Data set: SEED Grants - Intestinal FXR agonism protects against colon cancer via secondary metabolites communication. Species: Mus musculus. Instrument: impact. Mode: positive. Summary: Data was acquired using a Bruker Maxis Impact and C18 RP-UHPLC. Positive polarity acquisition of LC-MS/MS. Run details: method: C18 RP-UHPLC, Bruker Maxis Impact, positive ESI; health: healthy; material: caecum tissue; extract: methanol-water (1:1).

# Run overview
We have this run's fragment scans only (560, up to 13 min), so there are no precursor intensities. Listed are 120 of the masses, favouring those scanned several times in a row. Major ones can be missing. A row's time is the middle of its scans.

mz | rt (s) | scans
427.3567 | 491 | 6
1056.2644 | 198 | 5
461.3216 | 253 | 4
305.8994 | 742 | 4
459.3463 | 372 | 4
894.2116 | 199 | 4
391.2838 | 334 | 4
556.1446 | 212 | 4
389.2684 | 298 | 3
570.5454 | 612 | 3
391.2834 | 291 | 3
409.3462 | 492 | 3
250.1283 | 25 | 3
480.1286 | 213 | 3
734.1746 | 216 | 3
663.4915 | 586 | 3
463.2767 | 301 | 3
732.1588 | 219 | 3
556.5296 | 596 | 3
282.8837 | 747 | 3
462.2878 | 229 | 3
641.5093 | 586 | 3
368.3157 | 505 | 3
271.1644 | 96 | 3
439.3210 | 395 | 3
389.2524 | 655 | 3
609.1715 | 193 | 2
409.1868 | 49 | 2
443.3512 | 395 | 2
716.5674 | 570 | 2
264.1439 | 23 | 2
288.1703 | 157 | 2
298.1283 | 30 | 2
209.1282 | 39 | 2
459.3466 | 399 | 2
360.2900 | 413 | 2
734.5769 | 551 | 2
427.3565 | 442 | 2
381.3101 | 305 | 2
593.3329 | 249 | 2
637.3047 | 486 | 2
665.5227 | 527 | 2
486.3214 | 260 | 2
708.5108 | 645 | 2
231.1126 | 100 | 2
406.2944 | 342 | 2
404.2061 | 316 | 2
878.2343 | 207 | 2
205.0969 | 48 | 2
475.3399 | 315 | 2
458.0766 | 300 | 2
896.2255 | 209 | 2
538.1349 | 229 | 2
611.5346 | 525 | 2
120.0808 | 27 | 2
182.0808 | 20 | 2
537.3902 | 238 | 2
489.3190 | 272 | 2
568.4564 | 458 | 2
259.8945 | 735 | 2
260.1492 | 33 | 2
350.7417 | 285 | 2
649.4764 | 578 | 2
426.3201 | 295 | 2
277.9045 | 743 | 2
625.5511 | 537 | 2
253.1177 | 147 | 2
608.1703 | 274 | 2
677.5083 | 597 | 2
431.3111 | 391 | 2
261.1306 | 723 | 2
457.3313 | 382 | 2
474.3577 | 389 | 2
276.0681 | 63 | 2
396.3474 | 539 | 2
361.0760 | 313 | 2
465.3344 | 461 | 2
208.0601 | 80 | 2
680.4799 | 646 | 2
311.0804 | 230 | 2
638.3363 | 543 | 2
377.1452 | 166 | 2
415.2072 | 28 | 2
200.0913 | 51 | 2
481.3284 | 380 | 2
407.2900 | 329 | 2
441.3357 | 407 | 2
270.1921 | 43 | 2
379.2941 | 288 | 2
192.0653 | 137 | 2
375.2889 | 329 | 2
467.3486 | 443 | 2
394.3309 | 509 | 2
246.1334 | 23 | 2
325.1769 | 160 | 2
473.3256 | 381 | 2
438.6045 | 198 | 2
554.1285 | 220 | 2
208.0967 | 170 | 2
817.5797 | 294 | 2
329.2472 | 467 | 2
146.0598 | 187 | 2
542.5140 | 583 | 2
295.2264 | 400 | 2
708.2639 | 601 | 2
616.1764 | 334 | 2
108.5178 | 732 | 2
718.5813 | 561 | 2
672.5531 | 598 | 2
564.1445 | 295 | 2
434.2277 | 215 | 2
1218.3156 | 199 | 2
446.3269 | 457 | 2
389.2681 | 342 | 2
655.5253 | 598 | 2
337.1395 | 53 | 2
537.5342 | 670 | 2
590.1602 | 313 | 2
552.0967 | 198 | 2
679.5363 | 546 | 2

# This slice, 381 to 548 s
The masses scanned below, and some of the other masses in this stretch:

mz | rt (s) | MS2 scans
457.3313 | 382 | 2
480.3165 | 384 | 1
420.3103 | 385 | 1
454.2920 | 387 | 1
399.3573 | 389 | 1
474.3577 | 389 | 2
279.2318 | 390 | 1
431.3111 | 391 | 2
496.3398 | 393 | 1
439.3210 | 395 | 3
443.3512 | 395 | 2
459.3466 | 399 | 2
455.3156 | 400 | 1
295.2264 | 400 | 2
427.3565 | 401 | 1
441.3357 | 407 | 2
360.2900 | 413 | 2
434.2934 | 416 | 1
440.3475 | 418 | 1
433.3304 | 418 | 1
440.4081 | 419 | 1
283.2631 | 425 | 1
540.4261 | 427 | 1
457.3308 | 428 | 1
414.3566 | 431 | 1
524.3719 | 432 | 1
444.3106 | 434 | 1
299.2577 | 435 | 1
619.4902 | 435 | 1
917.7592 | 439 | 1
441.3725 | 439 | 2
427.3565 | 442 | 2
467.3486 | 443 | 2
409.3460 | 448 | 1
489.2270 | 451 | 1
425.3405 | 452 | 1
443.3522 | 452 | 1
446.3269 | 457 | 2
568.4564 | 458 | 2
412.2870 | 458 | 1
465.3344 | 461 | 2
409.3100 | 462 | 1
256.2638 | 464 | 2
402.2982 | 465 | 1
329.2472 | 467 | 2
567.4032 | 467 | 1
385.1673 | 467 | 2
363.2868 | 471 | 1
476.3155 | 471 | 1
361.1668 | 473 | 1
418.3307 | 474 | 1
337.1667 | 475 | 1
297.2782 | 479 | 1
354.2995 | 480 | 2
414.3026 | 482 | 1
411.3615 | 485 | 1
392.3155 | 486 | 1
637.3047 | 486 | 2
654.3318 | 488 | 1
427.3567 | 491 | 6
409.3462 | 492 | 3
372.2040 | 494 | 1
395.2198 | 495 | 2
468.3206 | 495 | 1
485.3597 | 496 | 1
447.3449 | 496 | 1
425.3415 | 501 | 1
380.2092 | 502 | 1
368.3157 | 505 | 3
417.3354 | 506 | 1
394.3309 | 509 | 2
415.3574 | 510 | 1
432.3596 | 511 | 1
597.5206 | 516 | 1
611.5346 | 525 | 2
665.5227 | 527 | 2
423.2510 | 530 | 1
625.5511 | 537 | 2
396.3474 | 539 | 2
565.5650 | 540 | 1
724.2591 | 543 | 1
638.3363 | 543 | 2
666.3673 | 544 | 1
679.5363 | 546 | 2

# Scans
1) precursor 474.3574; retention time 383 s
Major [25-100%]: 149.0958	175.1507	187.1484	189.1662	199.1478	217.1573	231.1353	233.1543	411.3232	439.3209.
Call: Ion formula C29H48NO4+; adduct and structure open. This scan alone may not settle the call.

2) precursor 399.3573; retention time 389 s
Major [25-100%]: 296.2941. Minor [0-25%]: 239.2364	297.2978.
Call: [M+H]+ of C23H46N2O3; probably pendecamaine, CCCCCCCCCCCCCCCC(=O)NCCC[N+](C)(C)CC(=O)[O-] or a near isomer. Estimated probability 0.80. Class: Carboxylic acids and derivatives.
Peak formulas, by exact mass: 296.2941 C19H38NO+

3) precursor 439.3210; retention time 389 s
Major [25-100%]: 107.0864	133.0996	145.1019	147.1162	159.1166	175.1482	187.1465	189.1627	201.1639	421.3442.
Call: Ion formula probably C29H43O3+. This scan alone may not settle the call. Estimated probability 0.74.
Peak formulas, by exact mass: 201.1639 C15H21+; 189.1627 C14H21+; 175.1482 C13H19+; 159.1166 C12H15+; 147.1162 C11H15+; 145.1019 C11H13+; 107.0864 C8H11+

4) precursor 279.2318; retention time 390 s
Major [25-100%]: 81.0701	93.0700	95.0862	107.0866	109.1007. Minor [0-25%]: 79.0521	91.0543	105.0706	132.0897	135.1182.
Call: Likely the lipid FA 18:3 (C18H30O2, [M+H]+). Estimated probability 0.70.
Peak formulas, by exact mass: 109.1007 C8H13+; 105.0706 C8H9+; 95.0862 C7H11+; 93.0700 C7H9+; 91.0543 C7H7+; 81.0701 C6H9+

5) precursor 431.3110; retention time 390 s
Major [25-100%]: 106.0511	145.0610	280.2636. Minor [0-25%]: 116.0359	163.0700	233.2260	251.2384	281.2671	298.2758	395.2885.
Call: Ion formula probably C22H43N2O6+. This scan alone may not settle the call. Estimated probability 0.77.
Peak formulas, by exact mass: 395.2885 C22H39N2O4+ loss of 2 H2O; 280.2636 C18H34NO+; 233.2260 C17H29+; 145.0610 C5H9N2O3+; 116.0359 C7H4N2+•

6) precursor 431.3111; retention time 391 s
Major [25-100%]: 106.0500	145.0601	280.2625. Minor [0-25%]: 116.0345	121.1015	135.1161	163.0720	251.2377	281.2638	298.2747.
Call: Tentatively N-3-hydroxy-13-methyl-hexadecanoyl glycyl-serine, CC(C)CCCCCCCCCCCC(O)CC(=O)NCC(=O)NC(CO)C(=O)O or a related isomer (C22H42N2O6, [M+H]+). Estimated probability 0.62.
Peak formulas, by exact mass: 298.2747 C18H36NO2+; 280.2625 C18H34NO+; 251.2377 C17H31O+; 163.0720 C5H11N2O4+; 145.0601 C5H9N2O3+; 135.1161 C10H15+; 121.1015 C9H13+; 116.0345 C4H6NO3+; 106.0500 C3H8NO3+

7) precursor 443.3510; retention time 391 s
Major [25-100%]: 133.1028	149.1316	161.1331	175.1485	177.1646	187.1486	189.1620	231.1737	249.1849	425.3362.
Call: Ion formula probably C29H47O3+. This scan alone may not settle the call.

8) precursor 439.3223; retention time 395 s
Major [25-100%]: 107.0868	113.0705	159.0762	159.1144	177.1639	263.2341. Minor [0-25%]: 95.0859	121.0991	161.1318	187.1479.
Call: Ion formula probably C29H43O3+. This scan alone may not settle the call. Some main peaks are unassigned, so the spectrum may be mixed.

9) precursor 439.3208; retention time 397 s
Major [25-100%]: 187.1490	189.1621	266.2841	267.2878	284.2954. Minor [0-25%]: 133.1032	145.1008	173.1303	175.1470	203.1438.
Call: Ion formula probably C29H43O3+. This scan alone may not settle the call.

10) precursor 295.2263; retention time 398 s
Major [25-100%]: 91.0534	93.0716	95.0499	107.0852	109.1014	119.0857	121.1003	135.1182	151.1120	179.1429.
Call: Ion C18H31O3+, likely [M+H]+ of C18H30O3; structure open. Estimated probability 0.78.
Peak formulas, by exact mass: 179.1429 C12H19O+; 151.1120 C10H15O+; 121.1003 C9H13+; 119.0857 C9H11+; 109.1014 C8H13+; 107.0852 C8H11+; 95.0499 C6H7O+; 91.0534 C7H7+

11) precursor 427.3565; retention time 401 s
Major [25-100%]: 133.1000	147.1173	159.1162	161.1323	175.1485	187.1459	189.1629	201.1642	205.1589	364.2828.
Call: Small ions: 161.1323 C12H17+, 159.1162 C12H15+, 147.1173 C11H15+.

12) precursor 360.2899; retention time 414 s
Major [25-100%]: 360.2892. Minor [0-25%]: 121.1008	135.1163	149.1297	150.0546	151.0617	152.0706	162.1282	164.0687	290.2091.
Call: Ion formula probably C23H38NO2+. Estimated probability 0.80.
Peak formulas, by exact mass: 360.2892 precursor; 162.1282 C11H16N+; 152.0706 C8H10NO2+; 151.0617 C8H9NO2+•; 150.0546 C8H8NO2+; 135.1163 C10H15+; 121.1008 C9H13+
Chance of each structure for C23H37NO2 [M+H]+: 4-(hexadec-15-enylamino)benzoic acid, C=CCCCCCCCCCCCCCCNc1ccc(C(=O)O)cc1 (0.13); CC(CC#N)C1CCC2C3C(O)CC4CC(O)CCC4(C)C3CCC12C (0.09); other (0.78)

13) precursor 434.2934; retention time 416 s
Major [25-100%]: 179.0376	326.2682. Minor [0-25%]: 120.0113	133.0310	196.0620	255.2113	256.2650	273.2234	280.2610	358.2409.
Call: Tentatively CCCCCCCCCCCCCCCC(=O)NC(CSCC(O)CO)C(=O)O or a related isomer (C22H43NO5S, [M+H]+). Estimated probability 0.67. Class: Carboxylic acids and derivatives.
Peak formulas, by exact mass: 358.2409 C19H36NO3S+ loss of C3H8O2; 326.2682 C19H36NO3+; 273.2234 C16H33OS+; 255.2113 C19H27+; 179.0376 C6H11O4S+; 133.0310 C5H9O2S+; 120.0113 C3H6NO2S+

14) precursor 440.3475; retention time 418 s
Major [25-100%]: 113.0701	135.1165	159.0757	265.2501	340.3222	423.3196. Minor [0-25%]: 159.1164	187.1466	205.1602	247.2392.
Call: Ion C24H46N3O4+, likely [M+H]+ of C24H45N3O4; structure open. Estimated probability 0.78.
Peak formulas, by exact mass: 423.3196 C24H43N2O4+ loss of NH3; 340.3222 C21H42NO2+; 159.1164 C12H15+; 159.0757 C6H11N2O3+; 135.1165 C10H15+; 113.0701 C5H9N2O+

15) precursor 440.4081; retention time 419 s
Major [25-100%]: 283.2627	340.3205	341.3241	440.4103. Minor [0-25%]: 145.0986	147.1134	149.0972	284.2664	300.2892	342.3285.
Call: Ion C27H54NO3+, likely [M+H]+ of C27H53NO3; structure open. Estimated probability 0.92.
Peak formulas, by exact mass: 440.4103 precursor; 340.3205 C21H42NO2+; 300.2892 C18H38NO2+; 283.2627 C18H35O2+
Chance of each structure for C27H53NO3 [M+H]+: CCCCCCCCCCCCCCCC(=O)OCCN1C(C)(C)CC(O)CC1(C)C (in silico) (0.21); other (0.79)

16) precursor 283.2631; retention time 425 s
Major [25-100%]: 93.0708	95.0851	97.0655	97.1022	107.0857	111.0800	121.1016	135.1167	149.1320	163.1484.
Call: Ion C18H35O2+, likely [M+H]+ of C18H34O2; structure open. Estimated probability 0.87. Class: Fatty Acyls.
Peak formulas, by exact mass: 149.1320 C11H17+; 135.1167 C10H15+; 121.1016 C9H13+; 111.0800 C7H11O+; 107.0857 C8H11+; 97.0655 C6H9O+; 95.0851 C7H11+; 93.0708 C7H9+

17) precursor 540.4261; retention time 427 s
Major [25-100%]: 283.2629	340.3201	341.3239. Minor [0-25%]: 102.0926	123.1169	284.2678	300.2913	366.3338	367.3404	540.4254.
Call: Ion C31H58NO6+, likely [M+H]+ of C31H57NO6; structure open. Estimated probability 0.81. Class: Fatty Acyls.
Peak formulas, by exact mass: 540.4254 precursor; 340.3201 C21H42NO2+; 283.2629 C18H35O2+; 123.1169 C9H15+
Chance of each structure for C31H57NO6 [M+H]+: CCCCCCCCCCCCCCCC(=O)OCCN1C(C)(C)CC(OC(=O)CCC(=O)O)CC1(C)C (in silico) (0.23); other (0.77)

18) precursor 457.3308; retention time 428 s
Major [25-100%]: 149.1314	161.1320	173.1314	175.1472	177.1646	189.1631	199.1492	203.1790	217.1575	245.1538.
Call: Ion C29H45O4+, likely [M+H]+ of C29H44O4; structure open. Estimated probability 0.80.
Peak formulas, by exact mass: 245.1538 C16H21O2+; 217.1575 C15H21O+; 203.1790 C15H23+; 189.1631 C14H21+; 175.1472 C13H19+; 173.1314 C13H17+; 161.1320 C12H17+; 149.1314 C11H17+

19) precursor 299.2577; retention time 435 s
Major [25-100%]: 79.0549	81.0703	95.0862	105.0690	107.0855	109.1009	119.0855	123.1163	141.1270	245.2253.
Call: [M+H]+ of C18H34O3; best candidate, uncertain: 10-Oxooctadecanoic acid, CCCCCCCCC(=O)CCCCCCCCC(=O)O. Estimated probability 0.63. Class: Fatty Acyls.
Peak formulas, by exact mass: 245.2253 C18H29+ loss of 3 H2O; 141.1270 C9H17O+; 123.1163 C9H15+; 119.0855 C9H11+; 109.1009 C8H13+; 107.0855 C8H11+; 105.0690 C8H9+; 95.0862 C7H11+; 81.0703 C6H9+; 79.0549 C6H7+
Chance of each structure for C18H34O3 [M+H]+: 10-Oxooctadecanoic acid, CCCCCCCCC(=O)CCCCCCCCC(=O)O (0.63); other (0.37)

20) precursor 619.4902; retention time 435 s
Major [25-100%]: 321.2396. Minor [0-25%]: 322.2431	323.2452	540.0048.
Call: Comes out with scan 19, and together they fit one molecule, C18H34O3, as [M+H]+ there and [2M+Na]+ here. So this ion is probably C36H68NaO6+.
Peak formulas, by exact mass: 321.2396 C18H34NaO3+

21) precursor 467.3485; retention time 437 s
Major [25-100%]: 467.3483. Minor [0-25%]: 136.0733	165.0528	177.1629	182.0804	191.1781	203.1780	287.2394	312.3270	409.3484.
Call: No annotation.

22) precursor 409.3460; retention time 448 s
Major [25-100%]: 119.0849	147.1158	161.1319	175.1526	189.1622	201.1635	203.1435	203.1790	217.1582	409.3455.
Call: Ion formula C29H45O+; adduct and structure open. This scan alone may not settle the call. Estimated probability 0.97.
Peak formulas, by exact mass: 409.3455 precursor; 217.1582 C15H21O+; 203.1790 C15H23+; 203.1435 C14H19O+; 201.1635 C15H21+; 161.1319 C12H17+; 147.1158 C11H15+; 119.0849 C9H11+

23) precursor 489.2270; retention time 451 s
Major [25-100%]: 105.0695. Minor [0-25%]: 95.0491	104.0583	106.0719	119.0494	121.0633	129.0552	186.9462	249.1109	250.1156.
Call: Ion formula probably C30H33O6+. This ion alone may not settle the call. Estimated probability 0.76.
Peak formulas, by exact mass: 249.1109 C14H17O4+; 129.0552 C6H9O3+; 119.0494 C8H7O+; 105.0695 C8H9+

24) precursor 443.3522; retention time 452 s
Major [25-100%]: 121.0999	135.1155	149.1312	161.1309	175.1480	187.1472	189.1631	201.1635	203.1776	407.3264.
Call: Ion formula probably C29H47O3+. This scan alone may not settle the call.

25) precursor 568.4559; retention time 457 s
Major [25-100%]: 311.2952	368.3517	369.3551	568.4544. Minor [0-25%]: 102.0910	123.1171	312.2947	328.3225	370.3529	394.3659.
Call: Ion C33H62NO6+, likely [M+H]+ of C33H61NO6; structure open. Estimated probability 0.85.
Peak formulas, by exact mass: 568.4544 precursor; 394.3659 C25H48NO2+; 368.3517 C23H46NO2+; 311.2952 C20H39O2+; 123.1171 C9H15+; 102.0910 C5H12NO+
Chance of each structure for C33H61NO6 [M+H]+: CCCCCCCCCCCCCCCCCC(=O)OCCN1C(C)(C)CC(OC(=O)CCC(=O)O)CC1(C)C (in silico) (0.21); other (0.79)

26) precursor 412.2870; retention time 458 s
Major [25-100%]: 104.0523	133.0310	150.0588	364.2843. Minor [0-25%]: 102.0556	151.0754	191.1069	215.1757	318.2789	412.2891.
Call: Tentatively the lipid FA 18:2 amide of methionine (C23H41NO3S, [M+H]+). Estimated probability 0.57.
Peak formulas, by exact mass: 412.2891 precursor; 364.2843 C22H38NO3+ loss of CH4S; 318.2789 C21H36NO+ loss of C2H6O2S; 191.1069 C12H15O2+; 151.0754 C9H11O2+; 150.0588 C5H12NO2S+; 133.0310 C5H9O2S+; 104.0523 C4H10NS+; 102.0556 C4H8NO2+

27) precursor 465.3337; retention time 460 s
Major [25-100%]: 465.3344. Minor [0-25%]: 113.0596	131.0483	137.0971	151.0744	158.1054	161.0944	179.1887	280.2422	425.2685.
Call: Ion formula probably C29H46NaO3+. This scan alone may not settle the call.

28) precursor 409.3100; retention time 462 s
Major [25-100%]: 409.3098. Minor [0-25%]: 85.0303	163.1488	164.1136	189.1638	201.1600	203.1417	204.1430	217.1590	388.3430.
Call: Ion formula probably C28H41O2+.

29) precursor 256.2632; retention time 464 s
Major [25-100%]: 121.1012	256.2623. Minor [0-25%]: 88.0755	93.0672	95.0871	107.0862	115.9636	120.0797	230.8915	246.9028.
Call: Ion formula probably C16H34NO+.

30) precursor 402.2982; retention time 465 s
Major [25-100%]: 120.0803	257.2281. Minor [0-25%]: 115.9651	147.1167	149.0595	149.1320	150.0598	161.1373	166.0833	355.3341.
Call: Tentatively the lipid FA 16:1 amide of phenylalanine (C25H39NO3, [M+H]+). Estimated probability 0.50.
Peak formulas, by exact mass: 149.1320 C11H17+; 149.0595 C9H9O2+; 147.1167 C11H15+; 120.0803 C8H10N+

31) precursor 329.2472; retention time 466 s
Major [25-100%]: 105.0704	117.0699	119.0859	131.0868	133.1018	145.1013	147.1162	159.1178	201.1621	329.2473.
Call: Ion formula C22H33O2+; adduct and structure open. Estimated probability 1.00.
Peak formulas, by exact mass: 329.2473 precursor; 147.1162 C11H15+; 145.1013 C11H13+; 133.1018 C10H13+; 119.0859 C9H11+; 117.0699 C9H9+; 105.0704 C8H9+

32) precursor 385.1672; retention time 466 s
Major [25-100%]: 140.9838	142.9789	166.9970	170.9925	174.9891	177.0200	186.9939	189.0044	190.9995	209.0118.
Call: Likely nickel adduct ion: NiC14H35N2O4S+. Estimated probability 0.56.

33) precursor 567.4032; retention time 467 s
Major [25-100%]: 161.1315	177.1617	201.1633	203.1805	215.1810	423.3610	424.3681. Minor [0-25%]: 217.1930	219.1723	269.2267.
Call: Ion formula probably C36H55O5+. This scan alone may not settle the call. Estimated probability 0.82.
Peak formulas, by exact mass: 424.3681 C30H48O+•; 423.3610 C30H47O+; 269.2267 C20H29+; 201.1633 C15H21+; 161.1315 C12H17+

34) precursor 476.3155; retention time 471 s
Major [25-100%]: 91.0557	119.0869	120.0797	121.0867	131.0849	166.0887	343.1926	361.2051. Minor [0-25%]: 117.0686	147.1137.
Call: Ion formula C31H42NO3+; adduct and structure open.

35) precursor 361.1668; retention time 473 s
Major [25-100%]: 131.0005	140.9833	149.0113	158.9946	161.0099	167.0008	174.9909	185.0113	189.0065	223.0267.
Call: Reads as metal adduct ion. Estimated probability 0.82.

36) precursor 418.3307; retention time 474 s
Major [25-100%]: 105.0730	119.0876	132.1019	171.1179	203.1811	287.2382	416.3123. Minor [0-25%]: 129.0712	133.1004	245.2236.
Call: Ion formula probably C26H44NO3+. This scan alone may not settle the call.

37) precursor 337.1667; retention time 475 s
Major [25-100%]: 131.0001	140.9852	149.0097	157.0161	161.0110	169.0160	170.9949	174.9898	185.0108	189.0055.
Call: Reads as metal adduct ion. Estimated probability 0.71.

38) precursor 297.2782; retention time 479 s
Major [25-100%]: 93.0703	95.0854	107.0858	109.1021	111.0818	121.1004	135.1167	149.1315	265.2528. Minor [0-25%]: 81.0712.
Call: Ion C19H37O2+, likely [M+H]+ of C19H36O2; structure open. Estimated probability 0.81. Class: Fatty Acyls.
Peak formulas, by exact mass: 265.2528 C18H33O+ loss of CH4O; 149.1315 C11H17+; 135.1167 C10H15+; 121.1004 C9H13+; 107.0858 C8H11+; 95.0854 C7H11+; 93.0703 C7H9+

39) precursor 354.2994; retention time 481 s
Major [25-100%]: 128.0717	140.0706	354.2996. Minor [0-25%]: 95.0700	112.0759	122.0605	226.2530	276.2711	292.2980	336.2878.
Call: Ion formula C21H40NO3+; adduct and structure open. This scan alone may not settle the call. Estimated probability 0.97.
Peak formulas, by exact mass: 354.2996 precursor; 226.2530 C15H32N+; 140.0706 C7H10NO2+; 122.0605 C7H8NO+; 112.0759 C6H10NO+

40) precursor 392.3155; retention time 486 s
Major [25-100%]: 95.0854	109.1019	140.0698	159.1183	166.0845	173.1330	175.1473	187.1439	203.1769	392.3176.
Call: Ion formula C24H42NO3+; adduct and structure open. This scan alone may not settle the call.

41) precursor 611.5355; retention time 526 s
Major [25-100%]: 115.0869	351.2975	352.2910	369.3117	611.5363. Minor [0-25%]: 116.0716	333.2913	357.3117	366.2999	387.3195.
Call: Ion C36H71N2O5+, likely [M+H]+ of C36H70N2O5; structure open. Estimated probability 0.95.
Peak formulas, by exact mass: 611.5363 precursor; 369.3117 C21H41N2O3+; 366.2999 C22H40NO3+; 357.3117 C20H41N2O3+; 333.2913 C21H37N2O+; 115.0869 C5H11N2O+
Chance of each structure for C36H70N2O5 [M+H]+: CCCCCCCCCCCCCC(CC(=O)NC(CCCN)C(=O)O)OC(=O)CCCCCCCCCCCC(C)C (in silico) (0.08); CCCCCCCCCCCCCCC(=O)OC(CCCCCCCCCCCCC)CC(=O)NC(CCCN)C(=O)O (in silico) (0.03); CC(C)CCCCCCCCCCCC(=O)OC(CCCCCCCCCCC(C)C)CC(=O)NC(CCCN)C(=O)O (in silico) (0.03); other (0.86)

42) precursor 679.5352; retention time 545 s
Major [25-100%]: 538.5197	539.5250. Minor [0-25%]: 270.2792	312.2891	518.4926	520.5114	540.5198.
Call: Ion C36H76N2O7P+, likely [M+H]+ of C36H75N2O7P; structure open. Estimated probability 0.96. Class: Organic phosphoric acids and derivatives.
Peak formulas, by exact mass: 538.5197 C34H68NO3+; 312.2891 C19H38NO2+

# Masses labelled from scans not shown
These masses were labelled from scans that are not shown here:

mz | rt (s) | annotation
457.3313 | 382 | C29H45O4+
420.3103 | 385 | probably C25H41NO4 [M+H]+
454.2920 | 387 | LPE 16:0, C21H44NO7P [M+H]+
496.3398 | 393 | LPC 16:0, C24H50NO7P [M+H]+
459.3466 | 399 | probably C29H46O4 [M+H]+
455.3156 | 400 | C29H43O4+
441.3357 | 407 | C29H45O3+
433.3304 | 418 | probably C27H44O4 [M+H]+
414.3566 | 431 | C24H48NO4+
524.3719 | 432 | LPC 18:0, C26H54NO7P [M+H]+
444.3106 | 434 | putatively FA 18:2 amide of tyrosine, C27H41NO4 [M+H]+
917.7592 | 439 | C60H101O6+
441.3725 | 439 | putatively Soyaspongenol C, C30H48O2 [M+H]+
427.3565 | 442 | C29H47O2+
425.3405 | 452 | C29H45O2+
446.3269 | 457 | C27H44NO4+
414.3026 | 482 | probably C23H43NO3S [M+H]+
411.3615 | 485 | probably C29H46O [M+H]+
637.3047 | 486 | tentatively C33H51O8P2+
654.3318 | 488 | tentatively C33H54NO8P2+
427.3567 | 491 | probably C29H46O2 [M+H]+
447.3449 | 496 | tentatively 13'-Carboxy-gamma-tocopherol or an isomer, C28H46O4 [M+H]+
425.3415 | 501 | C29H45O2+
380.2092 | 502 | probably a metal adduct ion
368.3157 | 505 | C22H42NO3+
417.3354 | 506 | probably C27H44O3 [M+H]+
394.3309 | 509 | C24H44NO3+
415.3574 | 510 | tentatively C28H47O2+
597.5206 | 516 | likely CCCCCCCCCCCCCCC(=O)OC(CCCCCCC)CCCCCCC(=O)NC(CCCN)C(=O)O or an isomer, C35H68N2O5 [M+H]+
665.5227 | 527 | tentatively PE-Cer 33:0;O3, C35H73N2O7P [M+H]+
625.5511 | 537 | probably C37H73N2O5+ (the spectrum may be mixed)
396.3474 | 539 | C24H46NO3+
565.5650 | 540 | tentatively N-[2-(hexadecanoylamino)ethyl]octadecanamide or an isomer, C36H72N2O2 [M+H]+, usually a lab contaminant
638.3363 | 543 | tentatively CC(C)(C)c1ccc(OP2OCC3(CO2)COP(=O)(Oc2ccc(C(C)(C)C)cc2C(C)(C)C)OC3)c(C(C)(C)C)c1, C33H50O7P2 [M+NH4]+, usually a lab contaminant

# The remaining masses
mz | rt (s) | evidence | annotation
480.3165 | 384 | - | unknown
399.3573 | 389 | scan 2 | likely pendecamaine or an isomer, C23H46N2O3 [M+H]+, usually a lab contaminant
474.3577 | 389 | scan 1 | probably C29H48NO4+
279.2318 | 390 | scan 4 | likely FA 18:3, C18H30O2 [M+H]+
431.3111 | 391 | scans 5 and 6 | tentatively N-3-hydroxy-13-methyl-hexadecanoyl glycyl-serine or an isomer, C22H42N2O6 [M+H]+
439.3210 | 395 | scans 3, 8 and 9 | tentatively C29H43O3+
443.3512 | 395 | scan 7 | tentatively C29H47O3+
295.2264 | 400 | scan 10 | probably C18H30O3 [M+H]+
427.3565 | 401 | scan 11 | unknown
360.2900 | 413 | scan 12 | tentatively C23H38NO2+
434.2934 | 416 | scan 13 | tentatively CCCCCCCCCCCCCCCC(=O)NC(CSCC(O)CO)C(=O)O or an isomer, C22H43NO5S [M+H]+
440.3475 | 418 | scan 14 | probably C24H45N3O4 [M+H]+
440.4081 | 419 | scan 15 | probably C27H53NO3 [M+H]+
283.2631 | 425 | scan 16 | probably C18H34O2 [M+H]+
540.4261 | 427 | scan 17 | probably C31H57NO6 [M+H]+
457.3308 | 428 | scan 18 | probably C29H44O4 [M+H]+
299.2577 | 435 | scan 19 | tentatively 10-Oxooctadecanoic acid, C18H34O3 [M+H]+
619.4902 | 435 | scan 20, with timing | probably [2M+Na]+ of the molecule that gives 299.2577 (tentatively 10-Oxooctadecanoic acid)
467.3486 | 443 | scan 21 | unknown
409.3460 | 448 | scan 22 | probably C29H45O+
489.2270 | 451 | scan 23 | tentatively C30H33O6+
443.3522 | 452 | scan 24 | tentatively C29H47O3+
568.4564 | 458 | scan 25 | probably C33H61NO6 [M+H]+
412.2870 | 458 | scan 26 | tentatively FA 18:2 amide of methionine, C23H41NO3S [M+H]+
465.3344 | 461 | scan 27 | tentatively C29H46NaO3+
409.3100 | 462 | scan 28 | tentatively C28H41O2+
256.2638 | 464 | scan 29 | tentatively C16H34NO+
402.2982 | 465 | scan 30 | tentatively FA 16:1 amide of phenylalanine, C25H39NO3 [M+H]+
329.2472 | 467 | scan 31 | C22H33O2+
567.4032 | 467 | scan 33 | tentatively C36H55O5+
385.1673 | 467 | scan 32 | probably a nickel adduct ion
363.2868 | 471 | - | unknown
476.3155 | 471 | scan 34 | probably C31H42NO3+
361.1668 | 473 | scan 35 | probably a metal adduct ion
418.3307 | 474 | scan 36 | tentatively C26H44NO3+
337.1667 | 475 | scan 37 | probably a metal adduct ion
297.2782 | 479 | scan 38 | probably C19H36O2 [M+H]+
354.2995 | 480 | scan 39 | probably C21H40NO3+
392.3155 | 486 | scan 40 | probably C24H42NO3+
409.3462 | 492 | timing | probably [M+H-H2O]+ of the molecule that gives 427.3567 (C29H46O2)
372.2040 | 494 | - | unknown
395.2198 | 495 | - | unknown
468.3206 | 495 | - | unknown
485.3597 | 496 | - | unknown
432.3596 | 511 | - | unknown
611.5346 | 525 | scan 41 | probably C36H70N2O5 [M+H]+
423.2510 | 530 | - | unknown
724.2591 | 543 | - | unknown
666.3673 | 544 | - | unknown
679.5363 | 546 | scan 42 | probably C36H75N2O7P [M+H]+

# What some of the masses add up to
- At 435 s, 2 masses probably come from one molecule, tentatively 10-Oxooctadecanoic acid (C18H34O3): 299.2577 [M+H]+ and 619.4902 [2M+Na]+.
- At 491 s, 2 masses probably come from one molecule, C29H46O2: 427.3567 [M+H]+ and 409.3462 [M+H-H2O]+.